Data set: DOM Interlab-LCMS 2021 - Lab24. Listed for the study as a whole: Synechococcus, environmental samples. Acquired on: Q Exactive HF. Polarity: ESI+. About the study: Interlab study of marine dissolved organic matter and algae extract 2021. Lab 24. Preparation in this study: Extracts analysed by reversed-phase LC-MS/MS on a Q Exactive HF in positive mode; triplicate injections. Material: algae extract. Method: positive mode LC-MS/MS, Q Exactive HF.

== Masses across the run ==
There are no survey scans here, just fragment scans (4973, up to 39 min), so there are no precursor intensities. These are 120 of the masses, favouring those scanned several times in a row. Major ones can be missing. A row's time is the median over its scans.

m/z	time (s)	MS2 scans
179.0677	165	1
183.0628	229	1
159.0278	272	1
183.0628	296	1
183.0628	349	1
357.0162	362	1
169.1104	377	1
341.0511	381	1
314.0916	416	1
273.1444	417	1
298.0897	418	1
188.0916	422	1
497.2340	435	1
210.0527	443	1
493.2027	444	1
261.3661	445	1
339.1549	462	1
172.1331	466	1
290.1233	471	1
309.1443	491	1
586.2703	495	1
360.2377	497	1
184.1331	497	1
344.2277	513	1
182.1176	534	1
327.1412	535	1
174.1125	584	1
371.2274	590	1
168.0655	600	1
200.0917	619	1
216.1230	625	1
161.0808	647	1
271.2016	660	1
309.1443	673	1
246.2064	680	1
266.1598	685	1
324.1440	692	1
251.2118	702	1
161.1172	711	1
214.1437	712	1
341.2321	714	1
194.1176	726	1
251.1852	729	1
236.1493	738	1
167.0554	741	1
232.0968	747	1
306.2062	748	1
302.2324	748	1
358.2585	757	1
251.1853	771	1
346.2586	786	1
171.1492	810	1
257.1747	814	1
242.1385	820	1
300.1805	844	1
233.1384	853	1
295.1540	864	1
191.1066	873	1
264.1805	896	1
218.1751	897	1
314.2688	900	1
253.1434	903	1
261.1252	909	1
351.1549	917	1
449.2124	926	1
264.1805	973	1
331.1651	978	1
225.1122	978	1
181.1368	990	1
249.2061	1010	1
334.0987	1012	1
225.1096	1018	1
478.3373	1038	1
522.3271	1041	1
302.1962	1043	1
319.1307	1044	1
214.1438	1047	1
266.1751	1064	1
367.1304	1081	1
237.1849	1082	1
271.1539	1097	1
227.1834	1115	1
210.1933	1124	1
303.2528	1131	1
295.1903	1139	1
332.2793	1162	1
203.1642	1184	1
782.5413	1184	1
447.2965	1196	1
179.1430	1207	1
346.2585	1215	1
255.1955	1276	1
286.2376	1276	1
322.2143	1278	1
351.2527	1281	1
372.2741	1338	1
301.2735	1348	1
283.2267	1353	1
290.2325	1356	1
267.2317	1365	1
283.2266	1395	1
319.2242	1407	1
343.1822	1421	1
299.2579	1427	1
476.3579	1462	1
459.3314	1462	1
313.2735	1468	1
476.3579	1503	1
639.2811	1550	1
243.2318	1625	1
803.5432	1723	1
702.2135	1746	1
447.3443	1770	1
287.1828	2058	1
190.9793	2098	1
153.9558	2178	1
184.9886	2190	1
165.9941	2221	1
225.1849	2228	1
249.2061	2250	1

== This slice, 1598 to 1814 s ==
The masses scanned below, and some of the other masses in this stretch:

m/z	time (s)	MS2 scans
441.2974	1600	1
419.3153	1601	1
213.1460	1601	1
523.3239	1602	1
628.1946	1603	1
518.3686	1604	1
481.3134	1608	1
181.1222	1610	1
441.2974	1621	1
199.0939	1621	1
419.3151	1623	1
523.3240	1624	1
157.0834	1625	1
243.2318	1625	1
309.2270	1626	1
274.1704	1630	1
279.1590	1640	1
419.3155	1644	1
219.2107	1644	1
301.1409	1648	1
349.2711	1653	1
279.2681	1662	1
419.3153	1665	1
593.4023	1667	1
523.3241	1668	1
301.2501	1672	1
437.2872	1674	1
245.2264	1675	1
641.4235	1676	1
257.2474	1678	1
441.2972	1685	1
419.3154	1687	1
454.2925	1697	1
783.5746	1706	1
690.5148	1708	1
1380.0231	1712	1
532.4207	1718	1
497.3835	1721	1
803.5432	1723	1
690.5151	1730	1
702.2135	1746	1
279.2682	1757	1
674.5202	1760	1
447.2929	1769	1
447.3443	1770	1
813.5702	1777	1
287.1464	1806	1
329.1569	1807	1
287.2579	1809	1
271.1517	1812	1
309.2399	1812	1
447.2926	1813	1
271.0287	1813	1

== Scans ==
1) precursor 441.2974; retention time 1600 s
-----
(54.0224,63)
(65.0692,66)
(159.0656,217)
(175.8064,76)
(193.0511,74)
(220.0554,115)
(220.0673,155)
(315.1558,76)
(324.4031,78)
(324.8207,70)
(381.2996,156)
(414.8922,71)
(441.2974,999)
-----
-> Ion formula C26H42NaO4+; adduct and structure open. Another ion of the same compound would help confirm this.

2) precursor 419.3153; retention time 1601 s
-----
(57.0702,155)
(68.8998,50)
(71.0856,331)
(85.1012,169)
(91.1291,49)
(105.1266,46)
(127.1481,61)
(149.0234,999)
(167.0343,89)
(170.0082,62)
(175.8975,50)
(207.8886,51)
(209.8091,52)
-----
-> Tentative formulas, best first: C26H43O4+, score 0.83. Under C26H43O4+: assigned ions: 167.0343 C8H7O4+, 149.0234 C8H5O3+, 127.1481 C9H19+, 85.1012 C6H13+, 71.0856 C5H11+, 57.0702 C4H9+. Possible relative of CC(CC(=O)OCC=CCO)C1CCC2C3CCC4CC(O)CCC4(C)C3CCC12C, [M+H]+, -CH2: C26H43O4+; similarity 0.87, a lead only.

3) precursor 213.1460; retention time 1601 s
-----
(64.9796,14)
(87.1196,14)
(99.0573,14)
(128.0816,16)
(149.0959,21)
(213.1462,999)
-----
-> Ion formula C10H22NaO3+; adduct and structure open. Another ion of the same compound would help confirm this.

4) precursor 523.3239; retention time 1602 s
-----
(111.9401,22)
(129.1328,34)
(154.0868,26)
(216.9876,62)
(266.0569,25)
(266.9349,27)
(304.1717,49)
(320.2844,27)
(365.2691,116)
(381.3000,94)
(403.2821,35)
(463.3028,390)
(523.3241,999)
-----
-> Ion C27H48NaO8+, likely [M+Na]+ of C27H48O8; structure open.
Peak formulas, by exact mass: m/z 523.3241 precursor; m/z 463.3028 C25H44NaO6+; m/z 403.2821 C23H40NaO4+; m/z 381.3000 C23H41O4+; m/z 365.2691 C22H37O4+

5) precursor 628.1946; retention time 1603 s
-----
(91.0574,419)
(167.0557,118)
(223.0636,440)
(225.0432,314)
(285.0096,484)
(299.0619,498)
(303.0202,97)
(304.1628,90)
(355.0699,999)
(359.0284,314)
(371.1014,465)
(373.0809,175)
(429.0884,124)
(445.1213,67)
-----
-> Likely siloxane background ion.

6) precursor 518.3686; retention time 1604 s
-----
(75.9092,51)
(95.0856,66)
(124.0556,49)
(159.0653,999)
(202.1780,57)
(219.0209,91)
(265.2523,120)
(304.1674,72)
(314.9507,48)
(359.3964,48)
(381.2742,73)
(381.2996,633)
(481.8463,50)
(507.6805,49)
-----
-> Appears at about the same time as scan 4, and together they fit one molecule, C27H48O8, as [M+Na]+ there and [M+NH4]+ here. [M+NH4]+ of C27H48O8; a weak lead is 2,3-diacetyloxypropyl 12-acetyloxyoctadecanoate, CCCCCCC(CCCCCCCCCCC(=O)OCC(COC(C)=O)OC(C)=O)OC(C)=O or something close to it. This scan alone may not settle the call.
Peak formulas, by exact mass: m/z 381.2996 C23H41O4+; m/z 265.2523 C18H33O+; m/z 159.0653 C7H11O4+; m/z 95.0856 C7H11+
Chance of each structure for C27H48O8 [M+NH4]+: 2,3-diacetyloxypropyl 12-acetyloxyoctadecanoate, CCCCCCC(CCCCCCCCCCC(=O)OCC(COC(C)=O)OC(C)=O)OC(C)=O (0.35); 1,3-diacetyloxypropan-2-yl 12-acetyloxyoctadecanoate, CCCCCCC(CCCCCCCCCCC(=O)OC(COC(C)=O)COC(C)=O)OC(C)=O (0.06); 2,3-diacetyloxypropyl 10-acetyloxyoctadecanoate, CCCCCCCCC(CCCCCCCCC(=O)OCC(COC(C)=O)OC(C)=O)OC(C)=O (0.03); none of these (0.56)

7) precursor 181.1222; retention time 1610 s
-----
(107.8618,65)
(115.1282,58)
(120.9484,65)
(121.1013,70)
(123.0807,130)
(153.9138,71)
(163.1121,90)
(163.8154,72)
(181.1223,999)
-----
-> Ion C11H17O2+, likely [M+H]+ of C11H16O2; structure open.

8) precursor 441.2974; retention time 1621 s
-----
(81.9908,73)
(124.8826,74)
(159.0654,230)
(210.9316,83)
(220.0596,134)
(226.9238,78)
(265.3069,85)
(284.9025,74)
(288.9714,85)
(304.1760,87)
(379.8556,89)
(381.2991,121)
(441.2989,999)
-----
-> Ion formula C26H42NaO4+; adduct and structure open. Another ion of the same compound would help confirm this.

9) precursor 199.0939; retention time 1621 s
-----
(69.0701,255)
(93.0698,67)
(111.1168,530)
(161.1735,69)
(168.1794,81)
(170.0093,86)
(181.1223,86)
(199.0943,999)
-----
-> Tentative composition C8H16NaO4+.
Peak formulas, by exact mass: m/z 199.0943 precursor; m/z 93.0698 C7H9+; m/z 69.0701 C5H9+

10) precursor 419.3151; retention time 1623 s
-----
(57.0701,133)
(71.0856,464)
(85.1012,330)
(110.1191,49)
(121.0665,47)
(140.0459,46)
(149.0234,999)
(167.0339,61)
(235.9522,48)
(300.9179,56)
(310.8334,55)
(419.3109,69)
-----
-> Tentative formulas, best first: C26H43O4+, score 0.71. Under C26H43O4+: fragment formulas: 167.0339 C8H7O4+, 149.0234 C8H5O3+, 85.1012 C6H13+, 71.0856 C5H11+, 57.0701 C4H9+. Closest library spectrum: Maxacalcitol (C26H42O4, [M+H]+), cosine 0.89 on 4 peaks; too weak to name it.

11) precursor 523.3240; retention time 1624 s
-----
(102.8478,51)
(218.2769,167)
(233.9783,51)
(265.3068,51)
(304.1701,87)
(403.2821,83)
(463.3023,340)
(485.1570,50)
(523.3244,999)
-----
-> Tentative composition C27H48NaO8+.

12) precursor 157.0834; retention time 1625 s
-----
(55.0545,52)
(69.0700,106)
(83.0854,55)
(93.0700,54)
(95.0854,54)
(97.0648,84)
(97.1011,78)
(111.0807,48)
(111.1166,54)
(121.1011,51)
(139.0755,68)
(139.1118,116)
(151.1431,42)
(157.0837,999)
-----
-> Ion C6H14NaO3+, likely [M+Na]+ of C6H14O3; structure open.

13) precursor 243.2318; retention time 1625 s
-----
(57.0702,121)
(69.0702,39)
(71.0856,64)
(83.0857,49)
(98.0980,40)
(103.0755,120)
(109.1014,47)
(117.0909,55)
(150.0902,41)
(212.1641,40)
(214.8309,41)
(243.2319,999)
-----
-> Ion C15H31O2+, likely [M+H]+ of C15H30O2; structure open. Likely class: Fatty Acyls.
Peak formulas, by exact mass: m/z 243.2319 precursor; m/z 117.0909 C6H13O2+; m/z 109.1014 C8H13+; m/z 103.0755 C5H11O2+; m/z 83.0857 C6H11+; m/z 71.0856 C5H11+; m/z 69.0702 C5H9+; m/z 57.0702 C4H9+
Chance of each structure for C15H30O2 [M+H]+: Methyl tetradecanoate, CCCCCCCCCCCCCC(=O)OC (0.22); Pentadecanoic acid, CCCCCCCCCCCCCCC(=O)O (0.04); none of these (0.74)

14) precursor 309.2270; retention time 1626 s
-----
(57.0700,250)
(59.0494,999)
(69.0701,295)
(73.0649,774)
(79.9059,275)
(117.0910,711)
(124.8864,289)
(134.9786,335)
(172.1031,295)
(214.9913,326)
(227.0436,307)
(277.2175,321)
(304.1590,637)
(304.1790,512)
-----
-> Ion C15H33O6+, likely [M+H]+ of C15H32O6; structure open.

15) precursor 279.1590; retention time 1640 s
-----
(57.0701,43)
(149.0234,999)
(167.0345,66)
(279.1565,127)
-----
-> [M+H]+ of C16H22O4; a weak lead is MEHP, CCCCC(CC)COC(=O)c1ccccc1C(=O)O or something close to it.
Peak formulas, by exact mass: m/z 279.1565 precursor; m/z 167.0345 C8H7O4+; m/z 149.0234 C8H5O3+; m/z 57.0701 C4H9+
Chance of each structure for C16H22O4 [M+H]+: MEHP, CCCCC(CC)COC(=O)c1ccccc1C(=O)O (0.33); Octyl hydrogen phthalate, CCCCCCCCOC(=O)c1ccccc1C(=O)O (0.04); none of these (0.63)

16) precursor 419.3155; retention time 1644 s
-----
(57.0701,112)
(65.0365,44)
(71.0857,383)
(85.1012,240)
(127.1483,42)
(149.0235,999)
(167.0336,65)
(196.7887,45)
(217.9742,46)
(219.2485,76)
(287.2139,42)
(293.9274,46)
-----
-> Tentative formulas, best first: C26H43O4+, score 0.88. Under C26H43O4+: fragments: 167.0336 C8H7O4+, 149.0235 C8H5O3+, 127.1483 C9H19+, 85.1012 C6H13+, 71.0857 C5H11+, 57.0701 C4H9+. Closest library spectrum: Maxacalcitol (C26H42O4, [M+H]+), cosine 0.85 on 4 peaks; too weak to name it. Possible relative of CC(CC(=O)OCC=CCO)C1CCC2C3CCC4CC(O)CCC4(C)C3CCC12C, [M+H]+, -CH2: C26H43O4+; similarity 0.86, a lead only.

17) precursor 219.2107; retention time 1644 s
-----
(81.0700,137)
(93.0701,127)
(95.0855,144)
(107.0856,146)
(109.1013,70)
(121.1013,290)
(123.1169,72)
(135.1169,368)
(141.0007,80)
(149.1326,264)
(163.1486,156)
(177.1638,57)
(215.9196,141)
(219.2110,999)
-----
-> Ion formula C16H27+; adduct and structure open.
Peak formulas, by exact mass: m/z 219.2110 precursor; m/z 177.1638 C13H21+; m/z 163.1486 C12H19+; m/z 149.1326 C11H17+; m/z 135.1169 C10H15+; m/z 123.1169 C9H15+; m/z 109.1013 C8H13+; m/z 107.0856 C8H11+; m/z 95.0855 C7H11+; m/z 93.0701 C7H9+; m/z 81.0700 C6H9+

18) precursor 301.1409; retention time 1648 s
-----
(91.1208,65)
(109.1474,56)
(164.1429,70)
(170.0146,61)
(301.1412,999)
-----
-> Ion formula C16H22NaO4+; adduct and structure open. Another ion of the same compound would help confirm this.

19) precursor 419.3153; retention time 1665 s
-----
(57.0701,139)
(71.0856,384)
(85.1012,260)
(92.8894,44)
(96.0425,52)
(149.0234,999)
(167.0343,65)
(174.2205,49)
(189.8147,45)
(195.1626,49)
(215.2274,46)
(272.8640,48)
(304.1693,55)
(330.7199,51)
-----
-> Tentative formulas, best first: C26H43O4+, score 0.79. If right, neutral C26H42O4, [M+H]+. Under C26H43O4+: assigned ions: 167.0343 C8H7O4+, 149.0234 C8H5O3+, 85.1012 C6H13+, 71.0856 C5H11+, 57.0701 C4H9+.

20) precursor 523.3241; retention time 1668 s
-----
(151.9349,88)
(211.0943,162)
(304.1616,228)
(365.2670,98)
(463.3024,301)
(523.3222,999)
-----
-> Ion C27H48NaO8+, likely [M+Na]+ of C27H48O8; structure open.
Peak formulas, by exact mass: m/z 523.3222 precursor; m/z 463.3024 C25H44NaO6+; m/z 365.2670 C20H38NaO4+; m/z 211.0943 C9H16NaO4+
Chance of each structure for C27H48O8 [M+Na]+: 2,3-diacetyloxypropyl 12-acetyloxyoctadecanoate, CCCCCCC(CCCCCCCCCCC(=O)OCC(COC(C)=O)OC(C)=O)OC(C)=O (0.44); none of these (0.56)

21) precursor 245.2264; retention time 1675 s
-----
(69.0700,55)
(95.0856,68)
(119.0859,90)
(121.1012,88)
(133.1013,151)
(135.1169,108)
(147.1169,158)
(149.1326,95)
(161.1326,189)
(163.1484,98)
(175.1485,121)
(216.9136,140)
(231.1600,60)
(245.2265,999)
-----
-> Ion formula C18H29+; adduct and structure open.
Peak formulas, by exact mass: m/z 245.2265 precursor; m/z 175.1485 C13H19+; m/z 163.1484 C12H19+; m/z 161.1326 C12H17+; m/z 149.1326 C11H17+; m/z 147.1169 C11H15+; m/z 135.1169 C10H15+; m/z 133.1013 C10H13+; m/z 119.0859 C9H11+; m/z 95.0856 C7H11+; m/z 69.0700 C5H9+
Chance of each structure for C18H30O [M+H-H2O]+: octadeca-7,9,12,15-tetraen-6-ol, CCC=CCC=CCC=CC=CC(O)CCCCC (0.26); octadeca-6,10,12,15-tetraen-9-ol, CCC=CCC=CC=CC(O)CC=CCCCCC (0.21); octadeca-4,6,9,12-tetraen-3-ol, CCCCCC=CCC=CCC=CC=CC(O)CC (0.07); octadeca-3,5,9,12-tetraen-7-ol, CCC=CC=CC(O)CC=CCC=CCCCCC (0.06); none of these (0.40)

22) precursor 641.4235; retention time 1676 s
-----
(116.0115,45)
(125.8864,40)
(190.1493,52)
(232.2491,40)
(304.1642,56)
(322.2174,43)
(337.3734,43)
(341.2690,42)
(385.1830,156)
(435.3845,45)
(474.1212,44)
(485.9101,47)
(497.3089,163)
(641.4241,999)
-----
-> Tentative composition C33H62NaO10+.
Peak formulas, by exact mass: m/z 641.4241 precursor; m/z 497.3089 C25H46NaO8+; m/z 435.3845 C28H51O3+; m/z 385.1830 C17H30NaO8+; m/z 341.2690 C20H37O4+

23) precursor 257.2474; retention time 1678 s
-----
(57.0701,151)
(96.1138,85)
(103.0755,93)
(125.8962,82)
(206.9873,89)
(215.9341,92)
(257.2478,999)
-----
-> Ion C16H33O2+, likely [M+H]+ of C16H32O2; structure open.

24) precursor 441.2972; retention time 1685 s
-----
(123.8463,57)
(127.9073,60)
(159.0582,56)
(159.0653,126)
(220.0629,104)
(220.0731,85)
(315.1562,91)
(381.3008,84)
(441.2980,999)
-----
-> Ion formula C26H42NaO4+; adduct and structure open. Another ion of the same compound would help confirm this.

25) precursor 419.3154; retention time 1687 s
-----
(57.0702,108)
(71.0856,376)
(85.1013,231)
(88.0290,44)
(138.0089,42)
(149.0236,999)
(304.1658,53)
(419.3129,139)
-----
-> Tentative formulas, best first: C26H43O4+, score 0.82. If right, neutral C26H42O4, [M+H]+. Under C26H43O4+: assigned product ions: 149.0236 C8H5O3+, 85.1013 C6H13+, 71.0856 C5H11+, 57.0702 C4H9+.

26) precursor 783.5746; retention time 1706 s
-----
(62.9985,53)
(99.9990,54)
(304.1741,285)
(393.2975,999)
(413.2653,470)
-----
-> Tentative composition C46H80NaO8+.
Peak formulas, by exact mass: m/z 413.2653 C24H38NaO4+; m/z 393.2975 C22H42NaO4+

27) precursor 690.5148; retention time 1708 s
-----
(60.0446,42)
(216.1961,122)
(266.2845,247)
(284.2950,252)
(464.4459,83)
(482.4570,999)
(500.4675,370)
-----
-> Ion formula C37H72NO10+; adduct and structure open. Likely class: Sphingolipids.
Peak formulas, by exact mass: m/z 500.4675 C30H62NO4+; m/z 482.4570 C30H60NO3+; m/z 464.4459 C30H58NO2+; m/z 284.2950 C18H38NO+; m/z 266.2845 C18H36N+; m/z 216.1961 C12H26NO2+; m/z 60.0446 C2H6NO+

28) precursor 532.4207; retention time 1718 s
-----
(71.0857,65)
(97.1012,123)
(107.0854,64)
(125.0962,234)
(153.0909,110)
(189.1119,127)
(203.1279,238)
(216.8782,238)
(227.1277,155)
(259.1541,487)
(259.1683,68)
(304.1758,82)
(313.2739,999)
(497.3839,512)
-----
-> Ion C29H58NO7+, likely [M+NH4]+ of C29H54O7; structure open. Likely class: Glycerolipids.
Peak formulas, by exact mass: m/z 497.3839 C29H53O6+; m/z 313.2739 C19H37O3+; m/z 304.1758 C14H26NO6+; m/z 259.1541 C13H23O5+; m/z 227.1277 C12H19O4+; m/z 203.1279 C10H19O4+; m/z 189.1119 C9H17O4+; m/z 153.0909 C9H13O2+; m/z 125.0962 C8H13O+; m/z 107.0854 C8H11+; m/z 97.1012 C7H13+; m/z 71.0857 C5H11+
Chance of each structure for C29H54O7 [M+NH4]+: CCCCCCCCCCCCCCCC(=O)OCC(CO)OC(=O)CCCCCCCC(=O)OC (in silico) (0.05); CCCCCCCCCCCCCCCC(=O)OC(CO)COC(=O)CCCCCCCC(=O)OC (in silico) (0.05); none of these (0.90)

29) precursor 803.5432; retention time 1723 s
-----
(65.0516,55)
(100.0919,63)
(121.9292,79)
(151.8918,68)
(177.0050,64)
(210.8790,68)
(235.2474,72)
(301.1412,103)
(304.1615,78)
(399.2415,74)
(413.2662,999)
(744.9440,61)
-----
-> Ion formula C48H76NaO8+; adduct and structure open. Likely class: Benzene and substituted derivatives.
Peak formulas, by exact mass: m/z 413.2662 C24H38NaO4+; m/z 301.1412 C16H22NaO4+

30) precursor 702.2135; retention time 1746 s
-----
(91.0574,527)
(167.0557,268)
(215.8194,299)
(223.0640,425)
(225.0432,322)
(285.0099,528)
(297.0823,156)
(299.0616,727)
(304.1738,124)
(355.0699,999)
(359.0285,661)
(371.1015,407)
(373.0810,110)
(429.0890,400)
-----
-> Likely siloxane background ion.

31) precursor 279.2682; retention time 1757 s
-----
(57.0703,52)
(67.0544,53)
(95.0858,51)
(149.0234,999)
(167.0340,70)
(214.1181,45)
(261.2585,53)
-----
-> Small ions: 95.0858 C7H11+, 67.0544 C5H7+, 57.0703 C4H9+.

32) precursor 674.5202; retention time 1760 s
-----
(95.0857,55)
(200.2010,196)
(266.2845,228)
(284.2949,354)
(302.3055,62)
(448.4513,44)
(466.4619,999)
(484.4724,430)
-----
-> Ion C37H72NO9+, likely [M+H]+ of C37H71NO9; structure open.
Peak formulas, by exact mass: m/z 484.4724 C30H62NO3+; m/z 466.4619 C30H60NO2+; m/z 448.4513 C30H58NO+; m/z 302.3055 C18H40NO2+; m/z 284.2949 C18H38NO+; m/z 266.2845 C18H36N+; m/z 200.2010 C12H26NO+; m/z 95.0857 C7H11+

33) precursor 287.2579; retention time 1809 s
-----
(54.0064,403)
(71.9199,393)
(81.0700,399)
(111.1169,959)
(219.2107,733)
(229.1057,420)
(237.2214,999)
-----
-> Ion C17H35O3+, likely [M+H]+ of C17H34O3; structure open.
Peak formulas, by exact mass: m/z 237.2214 C16H29O+; m/z 219.2107 C16H27+; m/z 111.1169 C8H15+; m/z 81.0700 C6H9+

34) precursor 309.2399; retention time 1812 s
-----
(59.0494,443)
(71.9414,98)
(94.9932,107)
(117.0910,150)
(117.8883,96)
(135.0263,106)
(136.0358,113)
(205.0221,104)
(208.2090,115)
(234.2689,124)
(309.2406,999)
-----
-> Ion formula C17H34NaO3+; adduct and structure open. Another ion of the same compound would help confirm this.

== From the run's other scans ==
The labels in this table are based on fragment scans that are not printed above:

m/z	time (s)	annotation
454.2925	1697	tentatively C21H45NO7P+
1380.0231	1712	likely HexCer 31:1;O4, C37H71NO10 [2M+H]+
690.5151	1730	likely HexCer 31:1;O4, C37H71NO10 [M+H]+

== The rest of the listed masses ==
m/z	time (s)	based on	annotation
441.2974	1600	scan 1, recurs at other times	probably C26H42NaO4+ (perhaps background, or a peak's tail)
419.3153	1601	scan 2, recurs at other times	unknown (perhaps background, or a peak's tail)
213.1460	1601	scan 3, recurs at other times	probably C10H22NaO3+ (perhaps background, or a peak's tail)
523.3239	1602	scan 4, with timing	probably [M+Na]+ of the molecule that gives 518.3686 (C27H48O8)
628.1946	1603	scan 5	probably a siloxane background ion
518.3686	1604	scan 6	tentatively 2,3-diacetyloxypropyl 12-acetyloxyoctadecanoate or an isomer, C27H48O8 [M+NH4]+
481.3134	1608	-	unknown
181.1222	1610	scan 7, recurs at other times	probably C11H16O2 [M+H]+ (perhaps background, or a peak's tail)
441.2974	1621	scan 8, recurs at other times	probably C26H42NaO4+ (perhaps background, or a peak's tail)
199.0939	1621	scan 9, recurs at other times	tentatively C8H16NaO4+ (perhaps background, or a peak's tail)
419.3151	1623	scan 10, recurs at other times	unknown (perhaps background, or a peak's tail)
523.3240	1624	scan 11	tentatively C27H48NaO8+
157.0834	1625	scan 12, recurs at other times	probably C6H14O3 [M+Na]+ (perhaps background, or a peak's tail)
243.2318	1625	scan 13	probably C15H30O2 [M+H]+
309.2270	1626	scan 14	probably C15H32O6 [M+H]+
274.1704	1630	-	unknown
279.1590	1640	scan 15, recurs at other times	tentatively MEHP or an isomer, C16H22O4 [M+H]+, usually a lab contaminant (perhaps background, or a peak's tail)
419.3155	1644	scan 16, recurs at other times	unknown (perhaps background, or a peak's tail)
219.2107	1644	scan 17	C16H27+
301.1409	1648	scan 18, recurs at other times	probably C16H22NaO4+ (perhaps background, or a peak's tail)
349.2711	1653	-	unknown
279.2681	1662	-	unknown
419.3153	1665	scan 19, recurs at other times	unknown (perhaps background, or a peak's tail)
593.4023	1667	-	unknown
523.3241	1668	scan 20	probably C27H48O8 [M+Na]+
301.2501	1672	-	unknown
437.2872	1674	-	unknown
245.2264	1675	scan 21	C18H29+
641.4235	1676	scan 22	tentatively C33H62NaO10+
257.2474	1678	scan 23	probably C16H32O2 [M+H]+
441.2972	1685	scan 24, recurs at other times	probably C26H42NaO4+ (perhaps background, or a peak's tail)
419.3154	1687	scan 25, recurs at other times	unknown (perhaps background, or a peak's tail)
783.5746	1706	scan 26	tentatively C46H80NaO8+
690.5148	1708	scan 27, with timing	probably [M+H]+ of the molecule that gives 1380.0231 (likely HexCer 31:1;O4)
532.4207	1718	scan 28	probably C29H54O7 [M+NH4]+
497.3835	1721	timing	probably [M+H-H2O]+ of the molecule that gives 532.4207 (C29H54O7)
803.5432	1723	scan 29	C48H76NaO8+
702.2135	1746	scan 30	probably a siloxane background ion
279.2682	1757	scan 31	unknown
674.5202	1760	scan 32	probably C37H71NO9 [M+H]+
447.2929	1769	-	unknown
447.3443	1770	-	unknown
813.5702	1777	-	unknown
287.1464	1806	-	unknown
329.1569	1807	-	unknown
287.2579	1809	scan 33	probably C17H34O3 [M+H]+
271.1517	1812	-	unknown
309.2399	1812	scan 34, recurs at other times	probably C17H34NaO3+ (perhaps background, or a peak's tail)
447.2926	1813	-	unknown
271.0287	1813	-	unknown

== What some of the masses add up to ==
- At 1604 s, 2 masses probably come from one molecule, tentatively 2,3-diacetyloxypropyl 12-acetyloxyoctadecanoate or an isomer (C27H48O8): 518.3686 [M+NH4]+ and 523.3239 [M+Na]+.
- At 1712 s, 2 masses probably come from one molecule, likely HexCer 31:1;O4 (C37H71NO10): 1380.0231 [2M+H]+ and 690.5148 [M+H]+.
- At 1718 s, 2 masses probably come from one molecule, C29H54O7: 532.4207 [M+NH4]+ and 497.3835 [M+H-H2O]+.